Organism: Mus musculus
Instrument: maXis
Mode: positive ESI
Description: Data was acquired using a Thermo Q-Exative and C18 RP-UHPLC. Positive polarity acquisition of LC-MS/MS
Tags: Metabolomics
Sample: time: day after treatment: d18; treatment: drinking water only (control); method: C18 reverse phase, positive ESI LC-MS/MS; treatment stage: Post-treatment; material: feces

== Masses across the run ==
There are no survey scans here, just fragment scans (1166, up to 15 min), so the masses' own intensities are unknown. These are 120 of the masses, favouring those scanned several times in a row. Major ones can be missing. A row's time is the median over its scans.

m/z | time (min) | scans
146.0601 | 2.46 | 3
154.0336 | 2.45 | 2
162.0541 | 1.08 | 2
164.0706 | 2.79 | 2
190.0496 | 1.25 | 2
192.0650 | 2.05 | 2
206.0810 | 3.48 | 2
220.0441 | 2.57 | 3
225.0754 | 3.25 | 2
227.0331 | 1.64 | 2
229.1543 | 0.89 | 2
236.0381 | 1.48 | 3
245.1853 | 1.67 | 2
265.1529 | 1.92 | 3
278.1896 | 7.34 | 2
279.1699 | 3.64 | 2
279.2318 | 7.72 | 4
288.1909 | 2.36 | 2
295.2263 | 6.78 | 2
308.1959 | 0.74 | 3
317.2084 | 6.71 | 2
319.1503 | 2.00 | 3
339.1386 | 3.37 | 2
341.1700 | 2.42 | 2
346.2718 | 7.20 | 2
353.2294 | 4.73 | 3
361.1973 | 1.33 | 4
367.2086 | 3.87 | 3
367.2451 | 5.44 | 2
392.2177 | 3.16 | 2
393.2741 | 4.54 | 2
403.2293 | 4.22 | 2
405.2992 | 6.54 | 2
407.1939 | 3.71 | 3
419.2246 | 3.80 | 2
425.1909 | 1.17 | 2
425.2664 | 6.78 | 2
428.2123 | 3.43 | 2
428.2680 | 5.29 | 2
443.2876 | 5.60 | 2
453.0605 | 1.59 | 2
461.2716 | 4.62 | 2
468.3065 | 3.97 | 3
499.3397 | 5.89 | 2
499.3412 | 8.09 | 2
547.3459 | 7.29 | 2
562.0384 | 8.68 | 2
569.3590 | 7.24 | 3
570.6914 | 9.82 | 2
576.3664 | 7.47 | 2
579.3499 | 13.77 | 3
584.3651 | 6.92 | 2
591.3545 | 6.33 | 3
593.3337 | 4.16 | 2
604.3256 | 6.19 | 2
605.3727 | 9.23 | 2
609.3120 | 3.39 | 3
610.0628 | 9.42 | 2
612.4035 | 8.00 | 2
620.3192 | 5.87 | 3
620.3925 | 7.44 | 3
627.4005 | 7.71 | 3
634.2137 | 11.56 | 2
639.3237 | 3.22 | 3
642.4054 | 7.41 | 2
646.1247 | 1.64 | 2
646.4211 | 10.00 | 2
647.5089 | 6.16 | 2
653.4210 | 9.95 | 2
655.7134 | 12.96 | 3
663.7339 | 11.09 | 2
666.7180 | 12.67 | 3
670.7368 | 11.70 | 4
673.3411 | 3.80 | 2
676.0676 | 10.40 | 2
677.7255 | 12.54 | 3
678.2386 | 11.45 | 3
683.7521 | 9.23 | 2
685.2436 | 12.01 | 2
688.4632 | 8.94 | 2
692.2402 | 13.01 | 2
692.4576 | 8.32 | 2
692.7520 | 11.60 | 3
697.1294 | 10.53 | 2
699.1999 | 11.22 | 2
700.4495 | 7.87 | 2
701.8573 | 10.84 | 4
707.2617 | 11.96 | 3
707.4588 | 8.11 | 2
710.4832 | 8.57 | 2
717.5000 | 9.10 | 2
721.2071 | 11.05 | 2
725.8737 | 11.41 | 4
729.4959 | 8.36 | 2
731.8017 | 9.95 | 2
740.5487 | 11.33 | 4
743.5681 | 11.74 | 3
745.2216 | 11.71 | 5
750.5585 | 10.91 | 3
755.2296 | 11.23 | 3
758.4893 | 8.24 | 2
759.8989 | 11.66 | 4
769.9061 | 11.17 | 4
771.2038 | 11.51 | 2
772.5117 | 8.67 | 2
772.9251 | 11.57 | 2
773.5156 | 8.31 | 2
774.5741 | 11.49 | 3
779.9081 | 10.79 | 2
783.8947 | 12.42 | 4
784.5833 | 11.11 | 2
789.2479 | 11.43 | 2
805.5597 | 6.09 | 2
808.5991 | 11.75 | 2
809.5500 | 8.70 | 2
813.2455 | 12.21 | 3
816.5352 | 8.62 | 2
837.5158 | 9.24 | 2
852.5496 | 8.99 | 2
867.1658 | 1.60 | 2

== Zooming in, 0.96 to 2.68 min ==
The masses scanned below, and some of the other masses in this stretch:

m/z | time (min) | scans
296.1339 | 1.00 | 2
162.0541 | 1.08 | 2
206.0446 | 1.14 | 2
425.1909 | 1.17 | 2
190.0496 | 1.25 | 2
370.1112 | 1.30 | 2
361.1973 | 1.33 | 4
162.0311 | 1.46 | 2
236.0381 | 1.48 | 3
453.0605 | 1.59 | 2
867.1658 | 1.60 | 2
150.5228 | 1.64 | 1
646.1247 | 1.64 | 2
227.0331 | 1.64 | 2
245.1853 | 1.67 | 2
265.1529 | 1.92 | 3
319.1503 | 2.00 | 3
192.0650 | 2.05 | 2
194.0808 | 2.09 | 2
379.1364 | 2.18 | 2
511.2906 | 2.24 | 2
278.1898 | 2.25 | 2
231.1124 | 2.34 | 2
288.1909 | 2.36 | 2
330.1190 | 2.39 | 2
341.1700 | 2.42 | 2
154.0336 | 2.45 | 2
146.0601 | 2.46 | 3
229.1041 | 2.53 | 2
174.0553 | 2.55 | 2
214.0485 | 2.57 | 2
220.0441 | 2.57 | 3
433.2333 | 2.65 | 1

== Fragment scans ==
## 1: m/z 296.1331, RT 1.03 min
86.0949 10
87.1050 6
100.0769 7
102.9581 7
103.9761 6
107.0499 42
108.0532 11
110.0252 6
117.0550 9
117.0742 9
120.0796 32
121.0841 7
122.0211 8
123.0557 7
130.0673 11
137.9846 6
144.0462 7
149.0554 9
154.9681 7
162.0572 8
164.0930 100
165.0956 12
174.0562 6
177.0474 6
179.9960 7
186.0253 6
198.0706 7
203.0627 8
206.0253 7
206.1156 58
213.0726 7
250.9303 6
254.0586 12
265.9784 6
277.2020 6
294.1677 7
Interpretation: Tentative composition C12H18N5O4+. This scan alone may not settle the call. (p = 0.68).
Chance of each structure for C12H17N5O4 [M+H]+:
N6,N6-Dimethyladenosine, CN(C)c1ncnc2c1ncn2C1OC(CO)C(O)C1O 11%
something else 89%
Assigned peaks:
206.1156 C10H14N4O+•
164.0930 C7H10N5+
149.0554 C4H9N2O4+
123.0557 C6H7N2O+
120.0796 C8H10N+
117.0550 C5H9O3+
107.0499 C7H7O+

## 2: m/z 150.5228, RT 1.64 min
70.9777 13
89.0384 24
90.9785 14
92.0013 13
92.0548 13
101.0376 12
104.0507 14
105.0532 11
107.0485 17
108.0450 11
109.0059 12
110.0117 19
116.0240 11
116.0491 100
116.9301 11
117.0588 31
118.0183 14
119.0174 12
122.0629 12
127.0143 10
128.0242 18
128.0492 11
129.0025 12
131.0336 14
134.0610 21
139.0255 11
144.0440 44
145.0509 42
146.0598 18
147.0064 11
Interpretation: No annotation.

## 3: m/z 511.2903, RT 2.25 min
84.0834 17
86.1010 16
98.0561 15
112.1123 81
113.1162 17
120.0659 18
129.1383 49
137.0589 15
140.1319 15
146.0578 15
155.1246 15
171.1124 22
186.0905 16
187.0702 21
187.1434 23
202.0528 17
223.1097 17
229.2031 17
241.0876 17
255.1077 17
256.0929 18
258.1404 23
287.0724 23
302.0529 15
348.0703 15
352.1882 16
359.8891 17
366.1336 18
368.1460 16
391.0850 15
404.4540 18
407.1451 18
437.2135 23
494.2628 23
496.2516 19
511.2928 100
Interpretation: Losses from the precursor: NH3 to 494.2628. Small ions: 129.1383 C7H17N2+, 120.0659 C4H10NO3+, 112.1123 C7H14N+. Ranked ion formulas (unconfirmed): C28H39N4O5+ 0.19.

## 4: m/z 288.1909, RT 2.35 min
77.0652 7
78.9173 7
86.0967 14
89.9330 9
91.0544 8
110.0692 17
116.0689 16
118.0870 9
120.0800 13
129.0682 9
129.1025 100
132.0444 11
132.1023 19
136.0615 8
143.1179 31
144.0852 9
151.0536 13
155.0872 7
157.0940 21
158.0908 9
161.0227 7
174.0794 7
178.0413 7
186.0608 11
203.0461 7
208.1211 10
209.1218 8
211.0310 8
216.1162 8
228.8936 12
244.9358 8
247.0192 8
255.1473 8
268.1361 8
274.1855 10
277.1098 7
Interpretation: Ion C13H26N3O4+, likely [M+H]+ of C13H25N3O4; structure open. This scan alone may not settle the call. (p = 0.92).
Chance of each structure for C13H25N3O4 [M+H]+:
Gly-Val-Leu, CC(C)CC(NC(=O)C(NC(=O)CN)C(C)C)C(=O)O 7%
Gly-Val-Ile, CCC(C)C(NC(=O)C(NC(=O)CN)C(C)C)C(=O)O 7%
Gly-Ile-Val, CCC(C)C(NC(=O)CN)C(=O)NC(C(=O)O)C(C)C 3%
something else 83%
Assigned peaks:
151.0536 C12H7+
143.1179 C7H15N2O+
132.1023 C6H14NO2+
132.0444 C8H6NO+
129.1025 C6H13N2O+
120.0800 C8H10N+
118.0870 C5H12NO2+
91.0544 C7H7+
86.0967 C5H12N+

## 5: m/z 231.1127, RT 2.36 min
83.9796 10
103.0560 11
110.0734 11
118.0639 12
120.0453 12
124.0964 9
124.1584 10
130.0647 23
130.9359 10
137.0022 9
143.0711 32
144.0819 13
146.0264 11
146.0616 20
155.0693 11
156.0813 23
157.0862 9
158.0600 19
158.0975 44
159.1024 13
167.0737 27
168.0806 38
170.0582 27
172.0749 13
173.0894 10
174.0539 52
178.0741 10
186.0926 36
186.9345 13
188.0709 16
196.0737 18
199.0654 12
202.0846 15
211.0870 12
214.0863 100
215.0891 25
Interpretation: Ion C13H15N2O2+, likely [M+H]+ of C13H14N2O2; structure open. (p = 0.82).
Chance of each structure for C13H14N2O2 [M+H]+:
O=c1[nH]c2ccccc2c(O)c1C1CCCN1 (in silico) 7%
4-(4-aminobut-1-enyl)-5-methyl-1H-indole-2,3-dione, Cc1ccc2c(c1C=CCCN)C(=O)C(=O)N2 4%
something else 89%
Assigned peaks:
214.0863 C13H12NO2+ loss of NH3
202.0846 C12H12NO2+ loss of CH3N
188.0709 C11H10NO2+ loss of C2H5N
178.0741 C9H10N2O2+•
174.0539 C10H8NO2+ loss of C3H7N
172.0749 C11H10NO+ loss of C2H5NO
168.0806 C12H10N+ loss of CH5NO2
167.0737 C12H9N+•
158.0600 C10H8NO+ loss of C3H7NO
156.0813 C11H10N+ loss of C2H5NO2
130.0647 C9H8N+
120.0453 C7H6NO+
118.0639 C8H8N+

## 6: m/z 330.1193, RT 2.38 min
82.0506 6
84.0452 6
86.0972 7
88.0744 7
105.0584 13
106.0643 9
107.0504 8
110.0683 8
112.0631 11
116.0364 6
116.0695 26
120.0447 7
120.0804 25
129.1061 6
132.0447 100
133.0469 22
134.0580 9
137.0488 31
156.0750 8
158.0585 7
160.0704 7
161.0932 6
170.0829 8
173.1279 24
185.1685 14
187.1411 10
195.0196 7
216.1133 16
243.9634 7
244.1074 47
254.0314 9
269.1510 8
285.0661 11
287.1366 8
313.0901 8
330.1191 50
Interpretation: Tentative composition C15H16N5O4+. This scan alone may not settle the call. (p = 0.89).
Assigned peaks:
330.1191 precursor
244.1074 C13H14N3O2+ loss of C2H2N2O2
216.1133 C12H14N3O+
160.0704 C5H10N3O3+
132.0447 C8H6NO+
120.0804 C8H10N+
120.0447 C7H6NO+
116.0695 C5H10NO2+
106.0643 C7H8N+
84.0452 C4H6NO+

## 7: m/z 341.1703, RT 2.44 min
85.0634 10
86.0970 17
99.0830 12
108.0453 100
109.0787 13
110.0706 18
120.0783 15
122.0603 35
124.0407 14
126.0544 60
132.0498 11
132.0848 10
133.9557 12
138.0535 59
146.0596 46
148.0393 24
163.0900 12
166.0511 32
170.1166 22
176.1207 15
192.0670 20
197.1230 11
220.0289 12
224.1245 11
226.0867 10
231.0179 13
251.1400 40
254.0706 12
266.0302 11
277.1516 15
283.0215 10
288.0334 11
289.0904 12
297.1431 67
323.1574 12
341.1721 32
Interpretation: Tentative composition C16H25N2O6+. (p = 0.55).
Chance of each structure for C16H21NO6 [M+NH4]+:
COC1OC2COC(c3ccccc3)OC2C(O)C1NC(C)=O 15%
something else 85%
Assigned peaks:
341.1721 precursor
323.1574 C16H23N2O5+ loss of H2O
297.1431 C14H21N2O5+ loss of C2H4O
251.1400 C13H19N2O3+ loss of C3H6O3
226.0867 C14H12NO2+
192.0670 C13H8N2+•
170.1166 C9H16NO2+
166.0511 C11H6N2+•
148.0393 C8H6NO2+
146.0596 C9H8NO+
138.0535 C7H8NO2+
126.0544 C6H8NO2+
122.0603 C7H8NO+
108.0453 C6H6NO+
86.0970 C5H12N+

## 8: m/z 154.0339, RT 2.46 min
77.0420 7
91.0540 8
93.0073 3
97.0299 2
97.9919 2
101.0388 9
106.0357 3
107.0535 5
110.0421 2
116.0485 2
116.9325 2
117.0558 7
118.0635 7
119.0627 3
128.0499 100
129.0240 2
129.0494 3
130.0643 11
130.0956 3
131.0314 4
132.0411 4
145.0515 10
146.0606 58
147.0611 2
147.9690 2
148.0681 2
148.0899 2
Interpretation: No annotation.

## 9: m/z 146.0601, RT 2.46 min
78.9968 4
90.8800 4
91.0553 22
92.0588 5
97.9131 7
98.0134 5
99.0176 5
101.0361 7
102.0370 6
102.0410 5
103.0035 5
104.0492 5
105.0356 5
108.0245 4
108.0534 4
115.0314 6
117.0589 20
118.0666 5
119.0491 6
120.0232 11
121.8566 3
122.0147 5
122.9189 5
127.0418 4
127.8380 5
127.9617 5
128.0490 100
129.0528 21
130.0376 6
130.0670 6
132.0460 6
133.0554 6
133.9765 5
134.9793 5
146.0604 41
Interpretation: The ion is C9H8NO+. This scan alone may not settle the call. (p = 0.98).
Assigned peaks:
146.0604 precursor
128.0490 C9H6N+ loss of H2O
119.0491 C8H7O+ loss of HCN
104.0492 C7H6N+ loss of C2H2O

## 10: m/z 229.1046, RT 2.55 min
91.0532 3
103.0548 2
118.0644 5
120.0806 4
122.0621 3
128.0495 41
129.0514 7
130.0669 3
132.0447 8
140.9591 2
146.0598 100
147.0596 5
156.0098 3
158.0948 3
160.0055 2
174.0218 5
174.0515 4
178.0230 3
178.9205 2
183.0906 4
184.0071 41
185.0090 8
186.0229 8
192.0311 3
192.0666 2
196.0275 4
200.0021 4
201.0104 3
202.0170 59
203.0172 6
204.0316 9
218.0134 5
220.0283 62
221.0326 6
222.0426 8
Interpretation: Likely calcium adduct ion: CaC9H21N2S+. (p = 0.55)

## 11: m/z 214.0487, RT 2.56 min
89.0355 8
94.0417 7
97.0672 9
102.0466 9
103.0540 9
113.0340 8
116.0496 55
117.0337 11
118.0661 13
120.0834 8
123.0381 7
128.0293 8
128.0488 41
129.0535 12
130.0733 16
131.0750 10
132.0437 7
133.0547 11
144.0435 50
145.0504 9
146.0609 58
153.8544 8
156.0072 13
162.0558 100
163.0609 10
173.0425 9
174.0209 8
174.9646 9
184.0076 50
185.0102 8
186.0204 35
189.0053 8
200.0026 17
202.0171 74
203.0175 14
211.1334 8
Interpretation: Losses from the precursor: C3H2O3 to 128.0488. Small ions: 128.0488 C9H6N+, 116.0496 C8H6N+, 103.0540 C8H7+.

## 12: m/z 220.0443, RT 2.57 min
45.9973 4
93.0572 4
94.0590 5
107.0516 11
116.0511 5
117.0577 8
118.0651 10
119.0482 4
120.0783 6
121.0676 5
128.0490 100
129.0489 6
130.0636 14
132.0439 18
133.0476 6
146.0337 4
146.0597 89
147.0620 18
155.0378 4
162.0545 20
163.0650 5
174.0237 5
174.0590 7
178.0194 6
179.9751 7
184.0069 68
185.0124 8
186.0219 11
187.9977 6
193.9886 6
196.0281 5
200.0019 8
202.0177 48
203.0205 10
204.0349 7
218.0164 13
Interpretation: Tentative composition C11H10NO2S+. This scan alone may not settle the call. (p = 0.70).
Assigned peaks:
162.0545 C9H8NO2+ loss of C2H2S
146.0597 C9H8NO+ loss of C2H2OS
132.0439 C8H6NO+ loss of C3H4OS
128.0490 C9H6N+ loss of C2H4O2S
119.0482 C8H7O+
118.0651 C8H8N+

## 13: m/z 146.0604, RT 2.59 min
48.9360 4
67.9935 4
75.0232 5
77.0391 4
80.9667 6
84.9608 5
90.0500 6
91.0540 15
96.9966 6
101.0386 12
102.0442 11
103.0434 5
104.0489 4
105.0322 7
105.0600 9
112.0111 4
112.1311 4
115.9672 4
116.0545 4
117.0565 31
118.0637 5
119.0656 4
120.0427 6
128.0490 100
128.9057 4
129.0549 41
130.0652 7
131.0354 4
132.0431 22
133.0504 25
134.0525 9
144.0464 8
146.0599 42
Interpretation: The ion is C9H8NO+. This scan alone may not settle the call. (p = 0.98).
Assigned peaks:
146.0599 precursor
132.0431 C8H6NO+ loss of CH2
128.0490 C9H6N+ loss of H2O
118.0637 C8H8N+ loss of CO
117.0565 C8H7N+•
105.0322 C7H5O+ loss of C2H3N
104.0489 C7H6N+ loss of C2H2O
101.0386 C8H5+ loss of CH3NO
91.0540 C7H7+ loss of C2HNO

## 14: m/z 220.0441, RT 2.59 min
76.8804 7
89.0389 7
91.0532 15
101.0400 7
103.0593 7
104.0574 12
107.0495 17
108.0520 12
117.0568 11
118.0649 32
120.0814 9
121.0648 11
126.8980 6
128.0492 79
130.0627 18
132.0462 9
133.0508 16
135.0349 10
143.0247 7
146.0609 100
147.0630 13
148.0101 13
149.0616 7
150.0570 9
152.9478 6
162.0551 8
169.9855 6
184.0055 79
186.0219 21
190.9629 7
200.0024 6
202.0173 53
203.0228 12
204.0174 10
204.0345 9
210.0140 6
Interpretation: Tentative composition C11H10NO2S+. This scan alone may not settle the call. (p = 0.73).
Assigned peaks:
162.0551 C9H8NO2+ loss of C2H2S
146.0609 C9H8NO+ loss of C2H2OS
133.0508 C8H7NO+•
128.0492 C9H6N+ loss of C2H4O2S
121.0648 C8H9O+ loss of C3HNOS
120.0814 C8H10N+ loss of C3O2S
118.0649 C8H8N+
117.0568 C8H7N+•
107.0495 C7H7O+
91.0532 C7H7+
89.0389 C7H5+

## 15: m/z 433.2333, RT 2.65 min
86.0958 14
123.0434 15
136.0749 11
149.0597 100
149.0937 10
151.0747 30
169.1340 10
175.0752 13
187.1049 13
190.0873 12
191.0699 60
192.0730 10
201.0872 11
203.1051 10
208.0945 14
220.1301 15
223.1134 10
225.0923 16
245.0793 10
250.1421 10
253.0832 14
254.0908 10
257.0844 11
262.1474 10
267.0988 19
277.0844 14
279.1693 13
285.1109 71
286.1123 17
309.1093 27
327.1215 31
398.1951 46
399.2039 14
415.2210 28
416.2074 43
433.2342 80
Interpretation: Tentative composition C23H33N2O6+. (p = 0.74).
Assigned peaks:
433.2342 precursor
416.2074 C23H30NO6+ loss of NH3
415.2210 C23H31N2O5+ loss of H2O
399.2039 C23H29NO5+•
398.1951 C23H28NO5+ loss of H2O + NH3
309.1093 C14H17N2O6+
285.1109 C17H17O4+
279.1693 C15H23N2O3+
267.0988 C12H15N2O5+
254.0908 C11H14N2O5+•
253.0832 C11H13N2O5+
250.1421 C14H20NO3+
245.0793 C14H13O4+
203.1051 C13H15O2+
201.0872 C8H13N2O4+
191.0699 C11H11O3+
190.0873 C11H12NO2+
175.0752 C11H11O2+
169.1340 C9H17N2O+
151.0747 C9H11O2+
149.0597 C9H9O2+
136.0749 C8H10NO+
123.0434 C7H7O2+
86.0958 C5H12N+

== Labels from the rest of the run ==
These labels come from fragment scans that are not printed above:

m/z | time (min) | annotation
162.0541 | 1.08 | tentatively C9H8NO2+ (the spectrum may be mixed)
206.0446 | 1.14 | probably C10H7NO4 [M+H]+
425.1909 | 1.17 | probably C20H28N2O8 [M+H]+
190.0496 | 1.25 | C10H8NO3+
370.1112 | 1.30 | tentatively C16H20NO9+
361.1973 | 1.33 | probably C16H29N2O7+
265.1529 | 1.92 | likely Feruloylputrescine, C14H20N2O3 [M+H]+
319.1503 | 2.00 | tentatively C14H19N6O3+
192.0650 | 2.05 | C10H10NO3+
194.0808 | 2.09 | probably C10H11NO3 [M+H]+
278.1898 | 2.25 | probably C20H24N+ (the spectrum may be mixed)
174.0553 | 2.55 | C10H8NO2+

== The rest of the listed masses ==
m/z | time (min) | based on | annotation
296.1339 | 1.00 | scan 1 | tentatively C12H18N5O4+
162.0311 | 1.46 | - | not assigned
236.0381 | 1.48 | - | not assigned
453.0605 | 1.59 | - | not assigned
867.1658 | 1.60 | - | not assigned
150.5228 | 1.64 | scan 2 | not assigned
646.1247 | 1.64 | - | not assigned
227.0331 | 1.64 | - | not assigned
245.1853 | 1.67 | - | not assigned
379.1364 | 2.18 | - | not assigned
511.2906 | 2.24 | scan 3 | not assigned
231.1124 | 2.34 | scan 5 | probably C13H14N2O2 [M+H]+
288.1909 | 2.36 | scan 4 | probably C13H25N3O4 [M+H]+
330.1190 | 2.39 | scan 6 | tentatively C15H16N5O4+
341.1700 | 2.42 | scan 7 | tentatively C16H25N2O6+
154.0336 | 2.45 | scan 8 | not assigned
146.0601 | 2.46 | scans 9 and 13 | probably C9H8NO+
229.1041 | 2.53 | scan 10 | probably a calcium adduct ion
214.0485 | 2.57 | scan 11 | not assigned
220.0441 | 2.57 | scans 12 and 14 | tentatively C11H10NO2S+
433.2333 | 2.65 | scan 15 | tentatively C23H33N2O6+